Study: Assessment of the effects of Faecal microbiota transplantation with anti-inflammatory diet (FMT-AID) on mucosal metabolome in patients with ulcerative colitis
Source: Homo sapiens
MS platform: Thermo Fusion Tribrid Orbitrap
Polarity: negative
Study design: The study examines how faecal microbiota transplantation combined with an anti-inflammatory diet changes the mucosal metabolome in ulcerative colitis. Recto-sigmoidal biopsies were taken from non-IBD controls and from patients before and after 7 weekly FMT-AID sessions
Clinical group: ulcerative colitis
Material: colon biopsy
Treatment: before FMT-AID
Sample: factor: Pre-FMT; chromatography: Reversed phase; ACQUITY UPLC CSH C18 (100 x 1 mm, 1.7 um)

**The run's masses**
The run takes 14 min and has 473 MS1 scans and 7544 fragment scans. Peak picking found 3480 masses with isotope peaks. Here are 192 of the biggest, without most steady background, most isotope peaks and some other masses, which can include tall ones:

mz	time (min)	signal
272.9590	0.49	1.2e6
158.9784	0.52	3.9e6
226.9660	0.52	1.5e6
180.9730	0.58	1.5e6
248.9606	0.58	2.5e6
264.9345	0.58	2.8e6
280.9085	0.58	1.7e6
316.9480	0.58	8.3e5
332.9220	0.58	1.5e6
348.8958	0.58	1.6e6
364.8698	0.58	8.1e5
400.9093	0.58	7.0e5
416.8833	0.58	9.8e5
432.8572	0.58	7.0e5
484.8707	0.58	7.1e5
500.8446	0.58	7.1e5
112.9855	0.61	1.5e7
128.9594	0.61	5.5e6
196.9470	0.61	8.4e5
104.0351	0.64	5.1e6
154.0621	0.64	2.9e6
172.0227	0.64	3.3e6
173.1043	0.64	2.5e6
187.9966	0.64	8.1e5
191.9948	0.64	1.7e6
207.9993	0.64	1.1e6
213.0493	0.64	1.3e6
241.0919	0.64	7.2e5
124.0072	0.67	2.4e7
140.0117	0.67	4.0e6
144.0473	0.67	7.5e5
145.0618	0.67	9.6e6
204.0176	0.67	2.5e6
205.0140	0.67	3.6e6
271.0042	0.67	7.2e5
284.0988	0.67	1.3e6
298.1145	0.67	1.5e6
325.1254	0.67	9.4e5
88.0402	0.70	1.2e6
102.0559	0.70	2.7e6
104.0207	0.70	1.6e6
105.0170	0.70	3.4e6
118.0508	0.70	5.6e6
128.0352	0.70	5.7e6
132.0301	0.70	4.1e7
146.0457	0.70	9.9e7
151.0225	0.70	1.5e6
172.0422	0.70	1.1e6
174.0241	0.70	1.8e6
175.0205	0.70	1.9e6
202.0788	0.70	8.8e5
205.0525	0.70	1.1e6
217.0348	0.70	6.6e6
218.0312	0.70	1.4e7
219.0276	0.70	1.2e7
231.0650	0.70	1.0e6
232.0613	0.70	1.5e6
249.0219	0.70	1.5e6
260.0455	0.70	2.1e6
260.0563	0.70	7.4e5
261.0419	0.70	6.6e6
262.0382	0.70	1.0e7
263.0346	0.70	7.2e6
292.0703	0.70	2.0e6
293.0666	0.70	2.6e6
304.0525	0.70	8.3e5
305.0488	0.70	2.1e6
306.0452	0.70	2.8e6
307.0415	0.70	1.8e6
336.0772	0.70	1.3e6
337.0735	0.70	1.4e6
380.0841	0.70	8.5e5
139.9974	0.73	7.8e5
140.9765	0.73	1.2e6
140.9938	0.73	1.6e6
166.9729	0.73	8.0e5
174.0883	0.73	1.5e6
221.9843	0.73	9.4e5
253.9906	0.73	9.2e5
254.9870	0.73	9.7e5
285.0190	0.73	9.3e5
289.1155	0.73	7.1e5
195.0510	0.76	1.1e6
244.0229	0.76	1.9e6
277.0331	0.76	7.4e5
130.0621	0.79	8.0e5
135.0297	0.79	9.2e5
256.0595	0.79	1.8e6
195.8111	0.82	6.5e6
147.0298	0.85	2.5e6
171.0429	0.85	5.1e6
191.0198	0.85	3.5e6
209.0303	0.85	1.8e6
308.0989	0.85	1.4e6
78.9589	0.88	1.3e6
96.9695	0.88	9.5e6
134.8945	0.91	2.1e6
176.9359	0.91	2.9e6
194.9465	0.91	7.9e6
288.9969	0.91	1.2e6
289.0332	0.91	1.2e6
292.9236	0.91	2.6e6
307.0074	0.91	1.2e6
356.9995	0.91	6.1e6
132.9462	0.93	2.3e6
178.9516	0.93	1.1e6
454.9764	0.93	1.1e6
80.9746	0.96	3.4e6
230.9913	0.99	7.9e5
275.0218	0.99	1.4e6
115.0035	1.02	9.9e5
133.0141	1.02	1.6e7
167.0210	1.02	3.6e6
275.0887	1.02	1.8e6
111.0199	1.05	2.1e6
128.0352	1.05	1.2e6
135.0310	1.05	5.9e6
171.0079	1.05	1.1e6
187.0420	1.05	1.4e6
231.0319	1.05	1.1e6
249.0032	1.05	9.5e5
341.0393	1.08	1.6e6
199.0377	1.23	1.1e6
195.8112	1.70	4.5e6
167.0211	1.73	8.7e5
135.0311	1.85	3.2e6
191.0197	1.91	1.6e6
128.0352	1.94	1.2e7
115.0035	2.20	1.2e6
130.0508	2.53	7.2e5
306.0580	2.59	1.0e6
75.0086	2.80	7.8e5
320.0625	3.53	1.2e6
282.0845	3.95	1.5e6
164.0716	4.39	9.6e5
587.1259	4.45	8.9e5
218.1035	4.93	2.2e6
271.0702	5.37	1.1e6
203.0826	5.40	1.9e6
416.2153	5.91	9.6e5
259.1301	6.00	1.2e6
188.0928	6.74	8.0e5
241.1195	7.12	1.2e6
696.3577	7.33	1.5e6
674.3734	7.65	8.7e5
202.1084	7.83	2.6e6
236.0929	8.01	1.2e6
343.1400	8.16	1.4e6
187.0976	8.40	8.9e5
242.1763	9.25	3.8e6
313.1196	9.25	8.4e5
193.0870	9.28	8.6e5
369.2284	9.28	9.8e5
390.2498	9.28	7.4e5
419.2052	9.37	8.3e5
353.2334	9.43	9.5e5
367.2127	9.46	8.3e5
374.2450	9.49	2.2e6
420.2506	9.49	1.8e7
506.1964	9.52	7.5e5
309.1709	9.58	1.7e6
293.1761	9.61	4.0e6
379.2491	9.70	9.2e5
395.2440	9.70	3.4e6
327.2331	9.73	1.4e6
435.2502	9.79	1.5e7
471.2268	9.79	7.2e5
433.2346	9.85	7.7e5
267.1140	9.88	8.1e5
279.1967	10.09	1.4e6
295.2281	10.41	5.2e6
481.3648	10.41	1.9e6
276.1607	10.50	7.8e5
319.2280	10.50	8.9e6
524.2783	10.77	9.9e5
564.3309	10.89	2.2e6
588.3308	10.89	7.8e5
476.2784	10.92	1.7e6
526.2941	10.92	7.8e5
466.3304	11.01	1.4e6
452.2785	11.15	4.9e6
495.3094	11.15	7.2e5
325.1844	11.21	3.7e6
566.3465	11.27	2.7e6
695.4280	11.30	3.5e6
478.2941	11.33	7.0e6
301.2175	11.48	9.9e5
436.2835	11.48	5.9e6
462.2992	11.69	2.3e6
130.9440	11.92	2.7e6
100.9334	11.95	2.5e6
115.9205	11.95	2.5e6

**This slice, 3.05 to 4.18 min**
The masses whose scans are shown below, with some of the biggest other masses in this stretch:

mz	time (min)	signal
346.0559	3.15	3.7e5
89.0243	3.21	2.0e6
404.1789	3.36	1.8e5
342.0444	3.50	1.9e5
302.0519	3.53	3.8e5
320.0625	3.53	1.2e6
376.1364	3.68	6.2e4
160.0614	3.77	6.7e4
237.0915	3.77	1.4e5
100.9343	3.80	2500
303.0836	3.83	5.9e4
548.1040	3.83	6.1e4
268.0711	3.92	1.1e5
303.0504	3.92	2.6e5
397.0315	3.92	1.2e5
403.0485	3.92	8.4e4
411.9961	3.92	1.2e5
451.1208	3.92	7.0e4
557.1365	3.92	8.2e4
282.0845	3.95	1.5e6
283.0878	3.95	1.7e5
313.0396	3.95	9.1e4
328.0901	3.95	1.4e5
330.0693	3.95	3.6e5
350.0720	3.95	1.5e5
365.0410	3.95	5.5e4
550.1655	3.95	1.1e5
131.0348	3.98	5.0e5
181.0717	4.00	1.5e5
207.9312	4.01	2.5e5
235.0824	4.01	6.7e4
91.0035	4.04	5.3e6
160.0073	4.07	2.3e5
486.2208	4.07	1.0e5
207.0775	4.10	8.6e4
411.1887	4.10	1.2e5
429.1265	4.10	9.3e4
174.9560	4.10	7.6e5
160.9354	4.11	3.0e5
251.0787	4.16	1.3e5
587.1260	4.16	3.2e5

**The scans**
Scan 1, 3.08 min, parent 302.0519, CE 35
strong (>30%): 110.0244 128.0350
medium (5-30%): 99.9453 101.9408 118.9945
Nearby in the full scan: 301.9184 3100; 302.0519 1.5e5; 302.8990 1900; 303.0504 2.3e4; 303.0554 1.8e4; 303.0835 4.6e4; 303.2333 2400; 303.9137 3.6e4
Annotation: Ion formula probably C11H12NO9-. This scan alone may not settle the call.
Annotated peaks: m/z 128.0350 C5H6NO3- | m/z 110.0244 C5H4NO2-

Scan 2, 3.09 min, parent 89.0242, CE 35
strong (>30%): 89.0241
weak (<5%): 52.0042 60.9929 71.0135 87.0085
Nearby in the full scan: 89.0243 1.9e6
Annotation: Likely Lactic acid, CC(O)C(=O)O (C3H6O3, [M-H]-).
Possible structures for C3H6O3 [M-H]- (probability): Lactic acid, CC(O)C(=O)O, p=0.87 | Dihydroxyacetone, O=C(CO)CO, p=0.06 | none of these, p=0.07
Annotated peaks: m/z 89.0241 precursor | m/z 71.0135 C3H3O2- (loss of H2O) | m/z 60.9929 CHO3- (loss of C2H4)

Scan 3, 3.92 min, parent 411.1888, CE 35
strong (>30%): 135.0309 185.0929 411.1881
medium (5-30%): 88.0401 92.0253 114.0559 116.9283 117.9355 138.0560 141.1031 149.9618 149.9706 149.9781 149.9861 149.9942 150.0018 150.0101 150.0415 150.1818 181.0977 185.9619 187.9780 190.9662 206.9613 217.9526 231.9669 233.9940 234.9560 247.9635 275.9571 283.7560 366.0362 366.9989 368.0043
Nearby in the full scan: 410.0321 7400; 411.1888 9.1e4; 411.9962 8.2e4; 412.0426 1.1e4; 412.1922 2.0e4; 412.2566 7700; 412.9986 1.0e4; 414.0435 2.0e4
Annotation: C18H27N4O7-; most likely C18H28N4O7 as [M-H]-. No structure assigned. Likely class: Polypeptides. This scan alone may not settle the call.
Possible structures for C18H28N4O7 [M-H]- (probability): CC(NC(=O)C1CCCN1C(=O)C1CCCN1C(=O)C(N)CCC(=O)O)C(=O)O (in silico), p=0.09 | CC(NC(=O)C1CCCN1C(=O)C(CCC(=O)O)NC(=O)C1CCCN1)C(=O)O (in silico), p=0.08 | none of these, p=0.83
Annotated peaks: m/z 411.1881 precursor | m/z 185.0929 C8H13N2O3- | m/z 181.0977 C9H13N2O2- | m/z 141.1031 C7H13N2O- | m/z 138.0560 C7H8NO2- | m/z 135.0309 C5H3N4O- | m/z 114.0559 C5H8NO2- | m/z 92.0253 C4H2N3- | m/z 88.0401 C3H6NO2-

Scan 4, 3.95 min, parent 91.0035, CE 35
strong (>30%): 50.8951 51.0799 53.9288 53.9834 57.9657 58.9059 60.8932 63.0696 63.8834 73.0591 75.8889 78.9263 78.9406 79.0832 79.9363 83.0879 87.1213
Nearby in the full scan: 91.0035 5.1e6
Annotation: Likely inorganic or metal-containing ion.

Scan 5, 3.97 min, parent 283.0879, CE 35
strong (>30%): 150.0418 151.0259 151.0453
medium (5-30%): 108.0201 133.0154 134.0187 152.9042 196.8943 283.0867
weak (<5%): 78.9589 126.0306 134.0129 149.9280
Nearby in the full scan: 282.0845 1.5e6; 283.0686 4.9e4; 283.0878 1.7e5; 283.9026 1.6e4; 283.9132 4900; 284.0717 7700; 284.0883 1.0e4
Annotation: [M-H]- of C10H13N5O5; best candidate, uncertain: Guanosine, Nc1nc2c(ncn2C2OC(CO)C(O)C2O)c(=O)[nH]1. Likely class: Purine nucleosides. The selected precursor is its M+1 isotope peak.

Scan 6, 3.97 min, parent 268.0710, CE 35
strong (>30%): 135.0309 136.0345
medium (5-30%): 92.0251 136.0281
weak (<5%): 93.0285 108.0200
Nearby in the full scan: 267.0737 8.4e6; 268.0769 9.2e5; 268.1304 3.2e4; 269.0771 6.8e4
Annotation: No confident formula. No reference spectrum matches. The spectrum may be mixed.

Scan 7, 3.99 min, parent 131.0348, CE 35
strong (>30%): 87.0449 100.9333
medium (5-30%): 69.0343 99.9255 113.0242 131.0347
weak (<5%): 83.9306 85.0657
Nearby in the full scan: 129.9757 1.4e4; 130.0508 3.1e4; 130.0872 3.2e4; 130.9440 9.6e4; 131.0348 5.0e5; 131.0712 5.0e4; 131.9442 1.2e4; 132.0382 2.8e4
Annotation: [M-H]- of C5H8O4; best candidate, uncertain: Glutaric acid, O=C(O)CCCC(=O)O. Likely class: Fatty Acyls.
Possible structures for C5H8O4 [M-H]- (probability): Glutaric acid, O=C(O)CCCC(=O)O, p=0.58 | none of these, p=0.42
Annotated peaks: m/z 131.0347 precursor | m/z 113.0242 C5H5O3- (loss of H2O) | m/z 87.0449 C4H7O2- (loss of CO2) | m/z 69.0343 C4H5O- (loss of CH2O3)

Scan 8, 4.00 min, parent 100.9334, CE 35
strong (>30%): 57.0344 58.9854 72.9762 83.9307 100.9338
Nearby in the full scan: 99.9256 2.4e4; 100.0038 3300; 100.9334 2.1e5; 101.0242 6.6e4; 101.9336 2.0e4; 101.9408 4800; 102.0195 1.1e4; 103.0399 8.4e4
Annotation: Likely inorganic or metal-containing ion.

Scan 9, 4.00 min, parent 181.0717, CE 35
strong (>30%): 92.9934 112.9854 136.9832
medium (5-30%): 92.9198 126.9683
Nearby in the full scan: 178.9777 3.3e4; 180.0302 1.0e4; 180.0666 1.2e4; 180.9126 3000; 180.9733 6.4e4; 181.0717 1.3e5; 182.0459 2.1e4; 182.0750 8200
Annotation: Ion formula probably C6H13O6-. Much of the strong signal is not assigned to this ion.

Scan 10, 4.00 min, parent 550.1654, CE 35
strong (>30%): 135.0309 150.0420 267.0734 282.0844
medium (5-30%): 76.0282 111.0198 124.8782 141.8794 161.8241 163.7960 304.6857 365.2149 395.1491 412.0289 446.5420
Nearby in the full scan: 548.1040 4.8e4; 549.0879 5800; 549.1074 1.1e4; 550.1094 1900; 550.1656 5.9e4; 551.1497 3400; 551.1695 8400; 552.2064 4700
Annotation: No confident formula. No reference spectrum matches.

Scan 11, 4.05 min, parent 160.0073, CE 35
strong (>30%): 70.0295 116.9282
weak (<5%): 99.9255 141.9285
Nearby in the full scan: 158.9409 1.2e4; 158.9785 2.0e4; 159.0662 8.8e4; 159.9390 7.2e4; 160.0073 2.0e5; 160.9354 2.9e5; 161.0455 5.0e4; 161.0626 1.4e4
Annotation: [M-H]- of C5H7NO3S; best candidate, uncertain: 3-formyl-1,3-thiazolidine-4-carboxylic acid, O=CN1CSCC1C(=O)O.
Possible structures for C5H7NO3S [M-H]- (probability): 3-formyl-1,3-thiazolidine-4-carboxylic acid, O=CN1CSCC1C(=O)O, p=0.54 | none of these, p=0.46
Annotated peaks: m/z 70.0295 C3H4NO- (loss of C2H2O2S)

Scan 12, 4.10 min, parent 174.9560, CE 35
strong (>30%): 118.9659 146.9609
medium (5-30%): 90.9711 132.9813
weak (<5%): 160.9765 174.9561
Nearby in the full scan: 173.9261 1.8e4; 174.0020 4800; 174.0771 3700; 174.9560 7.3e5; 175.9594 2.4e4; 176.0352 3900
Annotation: Probably not a sample metabolite as such: calcium adduct ion, CaC3H3O6-.

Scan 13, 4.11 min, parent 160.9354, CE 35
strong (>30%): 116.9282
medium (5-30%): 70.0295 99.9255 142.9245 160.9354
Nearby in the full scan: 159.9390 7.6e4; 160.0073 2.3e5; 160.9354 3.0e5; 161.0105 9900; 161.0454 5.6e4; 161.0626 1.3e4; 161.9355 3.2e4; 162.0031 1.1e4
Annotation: Likely inorganic or metal-containing ion.

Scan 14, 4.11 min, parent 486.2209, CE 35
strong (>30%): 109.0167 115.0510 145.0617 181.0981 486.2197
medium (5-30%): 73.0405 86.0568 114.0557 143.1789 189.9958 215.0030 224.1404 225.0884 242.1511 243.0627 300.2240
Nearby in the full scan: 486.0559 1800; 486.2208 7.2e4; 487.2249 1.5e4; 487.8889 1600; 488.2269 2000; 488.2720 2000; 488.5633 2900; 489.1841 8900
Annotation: Tentatively Ac-SDKP, CC(=O)NC(CO)C(=O)NC(CC(=O)O)C(=O)NC(CCCCN)C(=O)N1CCCC1C(=O)O or a related isomer (C20H33N5O9, [M-H]-).
Annotated peaks: m/z 486.2197 precursor | m/z 243.0627 C9H11N2O6- | m/z 242.1511 C11H20N3O3- | m/z 225.0884 C10H13N2O4- | m/z 224.1404 C11H18N3O2- | m/z 181.0981 C9H13N2O2- | m/z 145.0617 C5H9N2O3- | m/z 115.0510 C4H7N2O2- | m/z 114.0557 C5H8NO2- | m/z 109.0167 C5H3NO2-• | m/z 73.0405 C2H5N2O-

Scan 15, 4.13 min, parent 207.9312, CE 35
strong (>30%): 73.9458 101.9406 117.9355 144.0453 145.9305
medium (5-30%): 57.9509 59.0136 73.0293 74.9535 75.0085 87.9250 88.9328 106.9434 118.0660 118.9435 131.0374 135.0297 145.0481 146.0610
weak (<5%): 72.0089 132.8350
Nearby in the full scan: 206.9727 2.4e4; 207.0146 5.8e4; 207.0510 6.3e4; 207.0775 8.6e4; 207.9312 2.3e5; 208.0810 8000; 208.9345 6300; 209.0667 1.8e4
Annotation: Probably not a sample metabolite as such: iron adduct ion, FeC3H4O7-.

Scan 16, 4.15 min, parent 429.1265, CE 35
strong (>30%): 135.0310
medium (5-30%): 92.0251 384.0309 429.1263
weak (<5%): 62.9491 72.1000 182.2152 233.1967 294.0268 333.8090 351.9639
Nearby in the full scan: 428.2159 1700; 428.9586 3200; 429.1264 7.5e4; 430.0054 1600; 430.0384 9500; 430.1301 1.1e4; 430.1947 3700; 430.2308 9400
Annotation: C16H21N4O10-; most likely C16H22N4O10 as [M-H]-. No structure assigned.
Possible structures for C16H22N4O10 [M-H]- (probability): O=c1[nH]cnc2c1ncn2C1OC(CO)C(OC2OC(CO)C(O)C(O)C2O)C1O, p=0.08 | O=c1[nH]cnc2c1ncn2C1OC(CO)C(O)C1OC1OC(CO)C(O)C(O)C1O, p=0.04 | none of these, p=0.88
Annotated peaks: m/z 429.1263 precursor | m/z 135.0310 C5H3N4O- | m/z 92.0251 C4H2N3-

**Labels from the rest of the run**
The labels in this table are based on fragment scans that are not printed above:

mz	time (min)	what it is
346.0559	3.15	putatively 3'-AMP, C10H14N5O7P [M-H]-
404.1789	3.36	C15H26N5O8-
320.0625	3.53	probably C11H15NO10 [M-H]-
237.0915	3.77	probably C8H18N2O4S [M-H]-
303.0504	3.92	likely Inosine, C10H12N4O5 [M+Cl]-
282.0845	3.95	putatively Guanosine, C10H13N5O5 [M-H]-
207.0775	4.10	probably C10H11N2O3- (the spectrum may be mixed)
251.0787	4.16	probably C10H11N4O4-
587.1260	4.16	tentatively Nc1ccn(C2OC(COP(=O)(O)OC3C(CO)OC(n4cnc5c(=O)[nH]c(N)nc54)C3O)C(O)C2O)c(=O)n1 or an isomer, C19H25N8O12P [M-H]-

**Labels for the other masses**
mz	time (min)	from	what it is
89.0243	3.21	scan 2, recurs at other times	likely Lactic acid, C3H6O3 [M-H]- (perhaps background, or a peak's tail)
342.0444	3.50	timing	probably [M+Na-2H]- of the molecule that gives 320.0625 (C11H15NO10)
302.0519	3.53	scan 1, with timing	probably [M-H-H2O]- of the molecule that gives 320.0625 (C11H15NO10)
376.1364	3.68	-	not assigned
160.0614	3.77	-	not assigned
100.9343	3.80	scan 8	probably an inorganic or metal-containing ion
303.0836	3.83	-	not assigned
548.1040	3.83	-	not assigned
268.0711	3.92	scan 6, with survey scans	probably an isotope peak of 267.0737
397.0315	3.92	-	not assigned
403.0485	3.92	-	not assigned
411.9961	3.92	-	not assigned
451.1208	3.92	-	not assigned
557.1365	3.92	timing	probably [2M+Na-2H]- of the molecule that gives 303.0504 (likely Inosine)
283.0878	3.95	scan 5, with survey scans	probably an isotope peak of 282.0845
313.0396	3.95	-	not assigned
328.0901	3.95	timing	probably [M+HCOO]- of the molecule that gives 282.0845 (putatively Guanosine)
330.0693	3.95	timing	probably [M+NO3]- of the molecule that gives 303.0504 (likely Inosine)
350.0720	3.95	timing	probably [M-H+HCOONa]- of the molecule that gives 282.0845 (putatively Guanosine)
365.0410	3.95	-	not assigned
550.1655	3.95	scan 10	not assigned
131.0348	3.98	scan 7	tentatively Glutaric acid, C5H8O4 [M-H]-
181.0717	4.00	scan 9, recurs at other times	tentatively C6H13O6- (the spectrum may be mixed) (perhaps background, or a peak's tail)
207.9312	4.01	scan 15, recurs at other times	probably an iron adduct ion (perhaps background, or a peak's tail)
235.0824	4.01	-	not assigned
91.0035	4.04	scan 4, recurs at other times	probably an inorganic or metal-containing ion (perhaps background, or a peak's tail)
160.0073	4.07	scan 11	tentatively 3-formyl-1,3-thiazolidine-4-carboxylic acid, C5H7NO3S [M-H]-
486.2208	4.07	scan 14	tentatively Ac-SDKP or an isomer, C20H33N5O9 [M-H]-
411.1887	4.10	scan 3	probably C18H28N4O7 [M-H]-
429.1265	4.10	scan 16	probably C16H22N4O10 [M-H]-
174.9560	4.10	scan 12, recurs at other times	probably a calcium adduct ion (perhaps background, or a peak's tail)
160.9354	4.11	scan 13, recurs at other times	probably an inorganic or metal-containing ion (perhaps background, or a peak's tail)

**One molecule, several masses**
- At 3.53 min, 3 masses probably come from one molecule, C11H15NO10: 320.0625 [M-H]-, 342.0444 [M+Na-2H]- and 302.0519 [M-H-H2O]-.
- At 3.92 min, 3 masses probably come from one molecule, likely Inosine (C10H12N4O5): 303.0504 [M+Cl]-, 330.0693 [M+NO3]- and 557.1365 [2M+Na-2H]-.
- At 3.95 min, 3 masses probably come from one molecule, putatively Guanosine (C10H13N5O5): 282.0845 [M-H]-, 328.0901 [M+HCOO]- and 350.0720 [M-H+HCOONa]-.